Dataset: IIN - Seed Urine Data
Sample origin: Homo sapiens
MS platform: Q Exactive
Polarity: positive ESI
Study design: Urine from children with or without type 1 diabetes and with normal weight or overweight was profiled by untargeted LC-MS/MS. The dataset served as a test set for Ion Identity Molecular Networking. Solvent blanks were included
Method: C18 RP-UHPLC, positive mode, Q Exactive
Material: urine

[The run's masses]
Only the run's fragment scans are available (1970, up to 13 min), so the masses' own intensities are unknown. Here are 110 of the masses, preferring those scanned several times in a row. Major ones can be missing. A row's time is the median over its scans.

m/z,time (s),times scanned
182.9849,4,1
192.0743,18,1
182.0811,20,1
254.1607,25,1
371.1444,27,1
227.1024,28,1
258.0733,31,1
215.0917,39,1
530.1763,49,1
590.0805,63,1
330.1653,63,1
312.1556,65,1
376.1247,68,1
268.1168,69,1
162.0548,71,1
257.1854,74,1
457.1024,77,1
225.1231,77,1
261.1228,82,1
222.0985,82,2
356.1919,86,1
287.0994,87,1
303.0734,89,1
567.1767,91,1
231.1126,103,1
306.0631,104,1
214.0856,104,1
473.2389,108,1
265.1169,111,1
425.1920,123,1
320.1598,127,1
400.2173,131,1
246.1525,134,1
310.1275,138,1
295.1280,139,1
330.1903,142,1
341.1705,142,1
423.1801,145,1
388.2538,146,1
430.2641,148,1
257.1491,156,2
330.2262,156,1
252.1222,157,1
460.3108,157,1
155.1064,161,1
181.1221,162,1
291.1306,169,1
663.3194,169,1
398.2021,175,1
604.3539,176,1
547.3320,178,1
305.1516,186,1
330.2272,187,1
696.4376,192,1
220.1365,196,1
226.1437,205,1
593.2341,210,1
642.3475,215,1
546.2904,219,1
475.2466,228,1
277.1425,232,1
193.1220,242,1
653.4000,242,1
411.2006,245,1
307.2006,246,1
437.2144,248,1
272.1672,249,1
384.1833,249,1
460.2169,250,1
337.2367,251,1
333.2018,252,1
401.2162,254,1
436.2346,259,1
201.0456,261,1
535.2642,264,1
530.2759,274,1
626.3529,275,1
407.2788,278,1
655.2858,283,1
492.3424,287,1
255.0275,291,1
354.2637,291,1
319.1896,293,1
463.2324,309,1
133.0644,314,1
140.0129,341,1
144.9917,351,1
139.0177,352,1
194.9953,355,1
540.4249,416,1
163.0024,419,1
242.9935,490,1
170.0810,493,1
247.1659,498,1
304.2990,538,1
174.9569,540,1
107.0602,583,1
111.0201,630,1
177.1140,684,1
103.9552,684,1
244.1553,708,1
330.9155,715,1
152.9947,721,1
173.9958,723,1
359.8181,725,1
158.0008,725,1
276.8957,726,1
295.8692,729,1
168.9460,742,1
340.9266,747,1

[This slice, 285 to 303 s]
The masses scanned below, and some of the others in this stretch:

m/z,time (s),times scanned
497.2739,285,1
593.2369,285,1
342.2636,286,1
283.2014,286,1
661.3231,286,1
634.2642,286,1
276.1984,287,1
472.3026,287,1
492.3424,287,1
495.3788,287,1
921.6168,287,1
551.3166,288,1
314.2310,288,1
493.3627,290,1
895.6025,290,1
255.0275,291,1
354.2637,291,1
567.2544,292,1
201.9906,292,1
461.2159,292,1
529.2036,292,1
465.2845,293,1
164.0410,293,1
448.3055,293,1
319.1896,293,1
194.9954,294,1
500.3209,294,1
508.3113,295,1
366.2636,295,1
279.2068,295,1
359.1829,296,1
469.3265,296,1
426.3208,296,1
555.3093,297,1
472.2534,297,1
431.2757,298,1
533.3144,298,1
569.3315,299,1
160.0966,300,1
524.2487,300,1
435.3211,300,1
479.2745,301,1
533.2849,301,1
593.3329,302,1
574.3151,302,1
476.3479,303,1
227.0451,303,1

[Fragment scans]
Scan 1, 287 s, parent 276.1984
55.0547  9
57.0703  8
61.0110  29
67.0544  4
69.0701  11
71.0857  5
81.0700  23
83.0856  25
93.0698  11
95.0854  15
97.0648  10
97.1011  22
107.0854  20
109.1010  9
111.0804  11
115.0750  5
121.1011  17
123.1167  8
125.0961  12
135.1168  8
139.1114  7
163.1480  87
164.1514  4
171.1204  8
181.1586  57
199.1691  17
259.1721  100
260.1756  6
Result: Ranked ion formulas (unconfirmed): C14H30NO2S+ 0.81. If right, neutral C14H29NO2S, [M+H]+. Under C14H30NO2S+: assigned ions: 259.1721 C14H27O2S+, 199.1691 C12H23O2+, 181.1586 C12H21O+, 171.1204 C10H19S+, 163.1480 C12H19+, 139.1114 C9H15O+, 135.1168 C10H15+, 125.0961 C8H13O+, 123.1167 C9H15+, 121.1011 C9H13+, 115.0750 C6H11O2+, 111.0804 C7H11O+, 109.1010 C8H13+, 107.0854 C8H11+, 97.1011 C7H13+, 97.0648 C6H9O+, 95.0854 C7H11+, 93.0698 C7H9+, 83.0856 C6H11+, 81.0700 C6H9+, 71.0857 C5H11+, 69.0701 C5H9+, 67.0544 C5H7+, 61.0110 C2H5S+, 57.0703 C4H9+, 55.0547 C4H7+. Precursor loses NH3 to 259.1721.

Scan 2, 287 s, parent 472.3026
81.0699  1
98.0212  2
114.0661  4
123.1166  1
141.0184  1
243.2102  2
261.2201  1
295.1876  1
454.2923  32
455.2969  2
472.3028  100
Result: [M+Na]+ of C26H43NO5; probably Glycoursodeoxycholic acid, CC(CCC(=O)NCC(=O)O)C1CCC2C3C(O)CC4CC(O)CCC4(C)C3CCC12C or a near isomer. Likely class: Steroids and steroid derivatives.
Annotated peaks:
- 98.0212 = C2H5NNaO2+
- 243.2102 = C18H27+
- 454.2923 = C26H41NNaO4+
- 472.3028 = precursor
Chance of each structure for C26H43NO5 [M+Na]+:
- Glycoursodeoxycholic acid, CC(CCC(=O)NCC(=O)O)C1CCC2C3C(O)CC4CC(O)CCC4(C)C3CCC12C (22%)
- Glycohyodeoxycholic acid, CC(CCC(=O)NCC(=O)O)C1CCC2C3CC(O)C4CC(O)CCC4(C)C3CCC12C (7%)
- glycodeoxycholic acid, CC(CCC(=O)NCC(=O)O)C1CCC2C3CCC4CC(O)CCC4(C)C3CC(O)C12C (6%)
- not listed (65%)

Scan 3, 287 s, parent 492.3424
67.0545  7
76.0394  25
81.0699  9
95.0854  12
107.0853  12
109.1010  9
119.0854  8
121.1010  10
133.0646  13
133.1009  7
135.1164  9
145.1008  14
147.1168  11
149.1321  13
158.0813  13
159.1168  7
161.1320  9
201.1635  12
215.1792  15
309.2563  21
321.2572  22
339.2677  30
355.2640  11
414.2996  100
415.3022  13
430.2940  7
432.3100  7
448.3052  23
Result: Ion C27H46N3O5+, likely [M+H]+ of C27H45N3O5; structure open. This scan alone may not settle the call.
Annotated peaks:
- 67.0545 = C5H7+
- 76.0394 = C2H6NO2+
- 81.0699 = C6H9+
- 95.0854 = C7H11+
- 107.0853 = C8H11+
- 109.1010 = C8H13+
- 119.0854 = C9H11+
- 121.1010 = C9H13+
- 133.0646 = C9H9O+
- 133.1009 = C10H13+
- 135.1164 = C10H15+
- 145.1008 = C11H13+
- 147.1168 = C11H15+
- 149.1321 = C11H17+
- 158.0813 = C7H12NO3+
- 159.1168 = C12H15+
- 161.1320 = C12H17+
- 201.1635 = C15H21+
- 215.1792 = C16H23+
- 309.2563 = C23H33+
- 321.2572 = C24H33+
- 339.2677 = C24H35O+
- 355.2640 = C24H35O2+
- 414.2996 = C26H40NO3+
- 430.2940 = C26H40NO4+
- 432.3100 = C26H42NO4+
- 448.3052 = C26H42NO5+
Chance of each structure for C27H45N3O5 [M+H]+:
- CC(CCC(=O)NCC(=O)O)C1CCC2C3C(O)CC4CC(NC(N)=O)CCC4(C)C3CCC12C (in silico) (11%)
- not listed (89%)

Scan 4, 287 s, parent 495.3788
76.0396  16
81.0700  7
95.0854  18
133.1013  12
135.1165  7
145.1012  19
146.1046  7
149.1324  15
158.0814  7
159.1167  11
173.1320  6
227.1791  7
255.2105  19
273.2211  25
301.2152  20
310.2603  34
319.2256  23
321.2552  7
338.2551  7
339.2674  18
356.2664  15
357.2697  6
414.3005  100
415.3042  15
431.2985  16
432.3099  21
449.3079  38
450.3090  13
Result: Ion formula probably C28H51N2O5+. Likely class: Steroids and steroid derivatives. This scan alone may not settle the call.
Annotated peaks:
- 76.0396 = C2H6NO2+
- 81.0700 = C6H9+
- 95.0854 = C7H11+
- 133.1013 = C10H13+
- 135.1165 = C10H15+
- 145.1012 = C11H13+
- 149.1324 = C11H17+
- 158.0814 = C7H12NO3+
- 159.1167 = C12H15+
- 173.1320 = C13H17+
- 227.1791 = C17H23+
- 255.2105 = C19H27+
- 273.2211 = C19H29O+
- 319.2256 = C20H31O3+
- 414.3005 = C26H40NO3+
- 432.3099 = C26H42NO4+

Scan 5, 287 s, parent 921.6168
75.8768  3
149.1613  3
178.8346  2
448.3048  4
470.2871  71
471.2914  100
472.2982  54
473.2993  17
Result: Comes out with scan 2, and together they fit one molecule, C26H43NO5, as [M+Na]+ there and [2M+Na]+ here. The ion is then C52H86N2NaO10+.
Annotated peaks:
- 470.2871 = C26H41NNaO5+
Chance of each structure for C26H43NO5 [2M+Na]+:
- glycodeoxycholic acid, CC(CCC(=O)NCC(=O)O)C1CCC2C3CCC4CC(O)CCC4(C)C3CC(O)C12C (6%)
- Glycoursodeoxycholic acid, CC(CCC(=O)NCC(=O)O)C1CCC2C3C(O)CC4CC(O)CCC4(C)C3CCC12C (5%)
- Glycohyodeoxycholic acid, CC(CCC(=O)NCC(=O)O)C1CCC2C3CC(O)C4CC(O)CCC4(C)C3CCC12C (3%)
- not listed (86%)

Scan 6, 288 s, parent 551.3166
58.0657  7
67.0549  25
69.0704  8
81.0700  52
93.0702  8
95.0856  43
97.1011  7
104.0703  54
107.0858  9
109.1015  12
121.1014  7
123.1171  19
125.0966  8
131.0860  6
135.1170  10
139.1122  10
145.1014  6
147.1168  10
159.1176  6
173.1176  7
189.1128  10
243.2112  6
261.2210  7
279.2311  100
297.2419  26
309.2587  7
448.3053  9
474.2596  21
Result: Ranked ion formulas (unconfirmed): C25H47N2O11+ 0.46. Small ions: 173.1176 C9H17O3+, 147.1168 C11H15+, 145.1014 C11H13+, 139.1122 C9H15O+, 135.1170 C10H15+, 131.0860 C10H11+, 125.0966 C8H13O+, 123.1171 C9H15+, 121.1014 C9H13+, 109.1015 C8H13+, 107.0858 C8H11+, 104.0703 C4H10NO2+, 97.1011 C7H13+, 95.0856 C7H11+, 93.0702 C7H9+, 81.0700 C6H9+, 69.0704 C5H9+, 58.0657 C3H8N+.

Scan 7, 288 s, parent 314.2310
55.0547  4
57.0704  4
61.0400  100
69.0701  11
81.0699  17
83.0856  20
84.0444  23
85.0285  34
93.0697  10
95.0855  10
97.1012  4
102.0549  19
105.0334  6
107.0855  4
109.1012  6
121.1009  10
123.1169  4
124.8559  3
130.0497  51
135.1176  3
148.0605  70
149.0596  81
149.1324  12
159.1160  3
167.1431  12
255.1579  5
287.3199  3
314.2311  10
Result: Ion formula probably C17H32NO4+. This scan alone may not settle the call.
Annotated peaks:
- 69.0701 = C5H9+
- 81.0699 = C6H9+
- 83.0856 = C6H11+
- 84.0444 = C4H6NO+
- 85.0285 = C4H5O2+
- 93.0697 = C7H9+
- 95.0855 = C7H11+
- 97.1012 = C7H13+
- 102.0549 = C4H8NO2+
- 105.0334 = C7H5O+
- 107.0855 = C8H11+
- 109.1012 = C8H13+
- 121.1009 = C9H13+
- 130.0497 = C5H8NO3+
- 148.0605 = C5H10NO4+
- 149.0596 = C9H9O2+
- 149.1324 = C11H17+
- 167.1431 = C11H19O+
- 255.1579 = C14H23O4+
- 314.2311 = precursor

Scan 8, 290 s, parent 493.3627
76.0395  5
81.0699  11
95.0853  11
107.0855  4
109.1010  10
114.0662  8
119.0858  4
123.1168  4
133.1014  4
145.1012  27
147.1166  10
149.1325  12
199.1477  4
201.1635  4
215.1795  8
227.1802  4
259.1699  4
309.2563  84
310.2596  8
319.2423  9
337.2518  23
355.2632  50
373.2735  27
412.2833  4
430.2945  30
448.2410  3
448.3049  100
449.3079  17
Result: Ion C28H49N2O5+, likely [M+NH4]+ of C28H45NO5; structure open.
Annotated peaks:
- 76.0395 = C2H6NO2+
- 81.0699 = C6H9+
- 95.0853 = C7H11+
- 107.0855 = C8H11+
- 109.1010 = C8H13+
- 145.1012 = C11H13+
- 147.1166 = C11H15+
- 149.1325 = C11H17+
- 215.1795 = C16H23+
- 259.1699 = C17H23O2+
- 373.2735 = C24H37O3+
- 412.2833 = C26H38NO3+
- 430.2945 = C26H40NO4+
- 448.3049 = C26H42NO5+

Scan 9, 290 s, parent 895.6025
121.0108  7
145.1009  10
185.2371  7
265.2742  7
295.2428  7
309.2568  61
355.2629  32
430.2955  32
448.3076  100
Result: Ion formula probably C52H83N2O10+.
Annotated peaks:
- 145.1009 = C11H13+
- 295.2428 = C22H31+
- 309.2568 = C23H33+
- 355.2629 = C24H35O2+
- 430.2955 = C26H40NO4+
- 448.3076 = C29H40N2O2+•

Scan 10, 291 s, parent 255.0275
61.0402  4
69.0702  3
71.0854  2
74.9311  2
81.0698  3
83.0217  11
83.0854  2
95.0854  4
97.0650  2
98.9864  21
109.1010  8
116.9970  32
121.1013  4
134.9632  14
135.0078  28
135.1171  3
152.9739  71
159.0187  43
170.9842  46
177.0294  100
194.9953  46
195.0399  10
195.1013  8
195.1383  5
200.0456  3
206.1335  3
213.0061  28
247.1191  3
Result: Ranked ion formulas (unconfirmed): C9H8ClN4O3+ 0.19.

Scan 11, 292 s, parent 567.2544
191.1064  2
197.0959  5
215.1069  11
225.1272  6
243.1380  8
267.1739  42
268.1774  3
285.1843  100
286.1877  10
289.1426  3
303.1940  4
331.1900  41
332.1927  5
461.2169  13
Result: Ranked ion formulas (unconfirmed): C27H39N2O11+ 0.33.

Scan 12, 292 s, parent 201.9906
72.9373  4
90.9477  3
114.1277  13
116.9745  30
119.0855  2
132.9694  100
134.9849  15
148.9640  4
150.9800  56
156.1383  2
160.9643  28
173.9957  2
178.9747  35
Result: Reads as inorganic or metal-containing ion.

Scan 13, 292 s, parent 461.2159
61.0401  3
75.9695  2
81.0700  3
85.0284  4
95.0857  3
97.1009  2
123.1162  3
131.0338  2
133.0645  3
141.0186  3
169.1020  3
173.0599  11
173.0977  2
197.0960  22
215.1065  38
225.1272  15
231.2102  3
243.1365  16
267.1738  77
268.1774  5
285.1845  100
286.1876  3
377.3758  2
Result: Ion C25H33O8+, likely [M+H]+ of C25H32O8; structure open.
Annotated peaks:
- 173.0599 = C11H9O2+
- 197.0960 = C14H13O+
- 215.1065 = C14H15O2+
- 225.1272 = C16H17O+
- 267.1738 = C19H23O+
- 285.1845 = C19H25O2+

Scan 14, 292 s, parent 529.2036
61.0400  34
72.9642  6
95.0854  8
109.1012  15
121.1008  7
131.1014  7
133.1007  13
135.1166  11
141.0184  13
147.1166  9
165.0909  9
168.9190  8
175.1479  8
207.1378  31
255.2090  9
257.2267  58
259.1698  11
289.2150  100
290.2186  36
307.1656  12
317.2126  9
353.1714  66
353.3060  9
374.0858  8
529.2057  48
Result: Ion formula probably C26H34NaO10+.
Annotated peaks:
- 95.0854 = C7H11+
- 109.1012 = C8H13+
- 121.1008 = C9H13+
- 133.1007 = C10H13+
- 135.1166 = C10H15+
- 141.0184 = C6H5O4+
- 147.1166 = C11H15+
- 165.0909 = C10H13O2+
- 175.1479 = C13H19+
- 207.1378 = C13H19O2+
- 257.2267 = C19H29+
- 259.1698 = C17H23O2+
- 289.2150 = C19H29O2+
- 307.1656 = C19H24NaO2+
- 353.1714 = C20H26NaO4+
- 529.2057 = precursor

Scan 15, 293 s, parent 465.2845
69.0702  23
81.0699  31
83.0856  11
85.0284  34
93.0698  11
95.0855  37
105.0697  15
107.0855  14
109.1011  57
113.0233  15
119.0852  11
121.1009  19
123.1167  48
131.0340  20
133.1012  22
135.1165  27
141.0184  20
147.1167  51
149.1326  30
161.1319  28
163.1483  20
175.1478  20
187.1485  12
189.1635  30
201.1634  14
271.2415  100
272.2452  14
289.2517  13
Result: Composition C26H41O7+; not identified further.
Annotated peaks:
- 69.0702 = C5H9+
- 81.0699 = C6H9+
- 83.0856 = C6H11+
- 85.0284 = C4H5O2+
- 93.0698 = C7H9+
- 95.0855 = C7H11+
- 105.0697 = C8H9+
- 107.0855 = C8H11+
- 109.1011 = C8H13+
- 113.0233 = C5H5O3+
- 119.0852 = C9H11+
- 121.1009 = C9H13+
- 123.1167 = C9H15+
- 131.0340 = C5H7O4+
- 133.1012 = C10H13+
- 135.1165 = C10H15+
- 141.0184 = C6H5O4+
- 147.1167 = C11H15+
- 149.1326 = C11H17+
- 161.1319 = C12H17+
- 163.1483 = C12H19+
- 175.1478 = C13H19+
- 187.1485 = C14H19+
- 189.1635 = C14H21+
- 201.1634 = C15H21+
- 271.2415 = C20H31+
- 289.2517 = C20H33O+

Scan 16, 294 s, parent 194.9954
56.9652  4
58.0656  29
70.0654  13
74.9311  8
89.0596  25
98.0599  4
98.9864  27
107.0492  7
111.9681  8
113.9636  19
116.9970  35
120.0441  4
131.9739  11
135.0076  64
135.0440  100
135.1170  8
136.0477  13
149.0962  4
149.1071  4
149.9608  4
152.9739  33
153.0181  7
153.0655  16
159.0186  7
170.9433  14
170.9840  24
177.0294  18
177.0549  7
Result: Probably not a sample metabolite as such: calcium adduct ion, CaC2H8N4O2Cl+.

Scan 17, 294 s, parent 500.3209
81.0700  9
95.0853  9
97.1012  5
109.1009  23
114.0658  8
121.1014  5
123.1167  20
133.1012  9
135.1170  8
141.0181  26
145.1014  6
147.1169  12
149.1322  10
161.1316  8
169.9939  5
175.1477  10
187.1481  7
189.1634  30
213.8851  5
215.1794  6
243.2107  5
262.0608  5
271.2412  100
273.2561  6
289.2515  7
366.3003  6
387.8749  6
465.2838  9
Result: Ion C26H46NO8+, likely [M+NH4]+ of C26H42O8; structure open.
Annotated peaks:
- 81.0700 = C6H9+
- 95.0853 = C7H11+
- 97.1012 = C7H13+
- 109.1009 = C8H13+
- 121.1014 = C9H13+
- 123.1167 = C9H15+
- 133.1012 = C10H13+
- 135.1170 = C10H15+
- 141.0181 = C6H5O4+
- 145.1014 = C11H13+
- 147.1169 = C11H15+
- 149.1322 = C11H17+
- 161.1316 = C12H17+
- 169.9939 = C2H4NO8+
- 175.1477 = C13H19+
- 187.1481 = C14H19+
- 189.1634 = C14H21+
- 215.1794 = C16H23+
- 243.2107 = C18H27+
- 271.2412 = C20H31+
- 289.2515 = C20H33O+
- 366.3003 = C22H40NO3+
- 465.2838 = C26H41O7+

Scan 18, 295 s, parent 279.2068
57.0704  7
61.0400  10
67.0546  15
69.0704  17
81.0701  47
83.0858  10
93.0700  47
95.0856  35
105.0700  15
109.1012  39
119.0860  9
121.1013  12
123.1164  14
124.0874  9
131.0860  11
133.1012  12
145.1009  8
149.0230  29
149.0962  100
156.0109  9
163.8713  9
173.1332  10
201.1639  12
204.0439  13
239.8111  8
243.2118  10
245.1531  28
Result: Ion formula probably C16H27N2O2+.
Annotated peaks:
- 57.0704 = C4H9+
- 67.0546 = C5H7+
- 69.0704 = C5H9+
- 81.0701 = C6H9+
- 83.0858 = C6H11+
- 93.0700 = C7H9+
- 95.0856 = C7H11+
- 105.0700 = C8H9+
- 109.1012 = C8H13+
- 119.0860 = C9H11+
- 121.1013 = C9H13+
- 123.1164 = C9H15+
- 131.0860 = C10H11+
- 133.1012 = C10H13+
- 145.1009 = C11H13+
- 149.0962 = C10H13O+
- 173.1332 = C13H17+
- 201.1639 = C15H21+

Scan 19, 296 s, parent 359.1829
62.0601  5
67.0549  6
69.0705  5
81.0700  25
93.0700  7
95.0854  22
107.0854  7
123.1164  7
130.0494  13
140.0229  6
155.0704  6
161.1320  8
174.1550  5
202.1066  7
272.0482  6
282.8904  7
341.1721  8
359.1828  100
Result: Ion C19H28NaO5+, likely [M+Na]+ of C19H28O5; structure open. This scan alone may not settle the call.
Annotated peaks:
- 67.0549 = C5H7+
- 69.0705 = C5H9+
- 81.0700 = C6H9+
- 93.0700 = C7H9+
- 95.0854 = C7H11+
- 107.0854 = C8H11+
- 123.1164 = C9H15+
- 140.0229 = C8H5NaO+•
- 155.0704 = C8H11O3+
- 161.1320 = C12H17+
- 341.1721 = C19H26NaO4+
- 359.1828 = precursor

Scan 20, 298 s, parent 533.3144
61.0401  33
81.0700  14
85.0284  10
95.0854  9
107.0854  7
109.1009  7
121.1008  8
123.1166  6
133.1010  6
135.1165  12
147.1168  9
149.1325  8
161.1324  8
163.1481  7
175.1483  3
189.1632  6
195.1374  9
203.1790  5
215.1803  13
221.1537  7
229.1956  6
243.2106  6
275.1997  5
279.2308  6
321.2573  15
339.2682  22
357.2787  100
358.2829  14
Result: Small ions: 163.1481 C12H19+, 161.1324 C12H17+, 149.1325 C11H17+, 147.1168 C11H15+, 135.1165 C10H15+, 133.1010 C10H13+, 123.1166 C9H15+, 121.1008 C9H13+, 109.1009 C8H13+, 107.0854 C8H11+, 95.0854 C7H11+, 85.0284 C4H5O2+, 81.0700 C6H9+.

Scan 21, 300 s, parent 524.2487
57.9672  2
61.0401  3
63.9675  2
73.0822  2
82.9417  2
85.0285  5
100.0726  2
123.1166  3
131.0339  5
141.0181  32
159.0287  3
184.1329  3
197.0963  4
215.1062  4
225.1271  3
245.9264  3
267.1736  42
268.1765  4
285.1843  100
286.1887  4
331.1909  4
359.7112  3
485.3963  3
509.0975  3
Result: Ion C26H38NO10+, likely [M+NH4]+ of C26H34O10; structure open.
Annotated peaks:
- 85.0285 = C4H5O2+
- 131.0339 = C5H7O4+
- 141.0181 = C6H5O4+
- 197.0963 = C14H13O+
- 215.1062 = C14H15O2+
- 267.1736 = C19H23O+
- 285.1843 = C19H25O2+

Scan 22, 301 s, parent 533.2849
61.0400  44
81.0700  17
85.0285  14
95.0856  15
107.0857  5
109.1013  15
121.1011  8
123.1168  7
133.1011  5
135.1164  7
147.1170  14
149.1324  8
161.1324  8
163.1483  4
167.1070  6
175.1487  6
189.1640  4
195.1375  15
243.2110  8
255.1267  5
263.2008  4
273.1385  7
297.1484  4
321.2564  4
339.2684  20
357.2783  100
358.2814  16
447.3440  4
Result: Ranked ion formulas (unconfirmed): C28H41N2O8+ 0.55. Under C28H41N2O8+: peaks explained: 357.2783 C24H37O2+, 339.2684 C24H35O+, 297.1484 C19H21O3+, 273.1385 C19H17N2+, 263.2008 C17H27O2+, 243.2110 C18H27+, 195.1375 C12H19O2+, 189.1640 C14H21+, 175.1487 C13H19+, 167.1070 C10H15O2+, 163.1483 C12H19+, 161.1324 C12H17+, 149.1324 C11H17+, 147.1170 C11H15+, 135.1164 C10H15+, 133.1011 C10H13+, 123.1168 C9H15+, 121.1011 C9H13+, 109.1013 C8H13+, 107.0857 C8H11+, 95.0856 C7H11+, 85.0285 C4H5O2+, 81.0700 C6H9+.

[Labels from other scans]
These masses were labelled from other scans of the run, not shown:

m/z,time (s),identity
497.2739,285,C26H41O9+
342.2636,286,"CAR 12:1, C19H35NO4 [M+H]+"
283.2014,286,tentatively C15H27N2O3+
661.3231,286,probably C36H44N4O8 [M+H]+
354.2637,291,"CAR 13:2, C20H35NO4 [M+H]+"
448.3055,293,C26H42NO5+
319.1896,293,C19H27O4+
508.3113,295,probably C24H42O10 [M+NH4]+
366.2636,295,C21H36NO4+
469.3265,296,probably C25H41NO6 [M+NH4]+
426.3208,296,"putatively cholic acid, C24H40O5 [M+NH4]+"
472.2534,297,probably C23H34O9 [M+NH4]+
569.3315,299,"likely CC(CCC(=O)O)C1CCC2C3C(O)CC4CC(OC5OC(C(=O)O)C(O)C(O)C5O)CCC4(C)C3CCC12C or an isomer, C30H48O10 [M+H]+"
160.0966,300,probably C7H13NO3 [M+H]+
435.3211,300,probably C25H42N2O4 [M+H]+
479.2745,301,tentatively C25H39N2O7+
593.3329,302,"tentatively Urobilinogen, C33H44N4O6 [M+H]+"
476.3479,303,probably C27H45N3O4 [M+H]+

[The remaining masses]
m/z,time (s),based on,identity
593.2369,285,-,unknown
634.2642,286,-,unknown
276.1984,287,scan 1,unknown
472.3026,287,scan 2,"likely Glycoursodeoxycholic acid or an isomer, C26H43NO5 [M+Na]+"
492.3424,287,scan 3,probably C27H45N3O5 [M+H]+
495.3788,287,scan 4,tentatively C28H51N2O5+
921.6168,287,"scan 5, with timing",probably [2M+Na]+ of the molecule that gives 472.3026 (likely Glycoursodeoxycholic acid or an isomer)
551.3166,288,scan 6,unknown
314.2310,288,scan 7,tentatively C17H32NO4+
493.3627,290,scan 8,probably C28H45NO5 [M+NH4]+
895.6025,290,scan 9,tentatively C52H83N2O10+
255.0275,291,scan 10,unknown
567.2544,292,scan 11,unknown
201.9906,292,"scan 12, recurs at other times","probably an inorganic or metal-containing ion (perhaps background, or a peak's tail)"
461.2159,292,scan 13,probably C25H32O8 [M+H]+
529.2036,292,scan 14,tentatively C26H34NaO10+
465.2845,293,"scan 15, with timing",probably [M+H-H2O]+ of the molecule that gives 500.3209 (C26H42O8)
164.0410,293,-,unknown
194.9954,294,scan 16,probably a calcium adduct ion
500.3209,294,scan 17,probably C26H42O8 [M+NH4]+
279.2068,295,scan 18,tentatively C16H27N2O2+
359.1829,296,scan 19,probably C19H28O5 [M+Na]+
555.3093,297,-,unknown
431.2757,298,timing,probably [M+Na]+ of the molecule that gives 426.3208 (putatively cholic acid)
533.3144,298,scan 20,unknown
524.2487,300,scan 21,probably C26H34O10 [M+NH4]+
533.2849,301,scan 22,unknown
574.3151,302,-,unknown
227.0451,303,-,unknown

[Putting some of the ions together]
- At 287 s, 2 masses probably come from one molecule, likely Glycoursodeoxycholic acid or an isomer (C26H43NO5): 472.3026 [M+Na]+ and 921.6168 [2M+Na]+.
- At 294 s, 2 masses probably come from one molecule, C26H42O8: 500.3209 [M+NH4]+ and 465.2845 [M+H-H2O]+.
- At 296 s, 2 masses probably come from one molecule, putatively cholic acid (C24H40O5): 426.3208 [M+NH4]+ and 431.2757 [M+Na]+.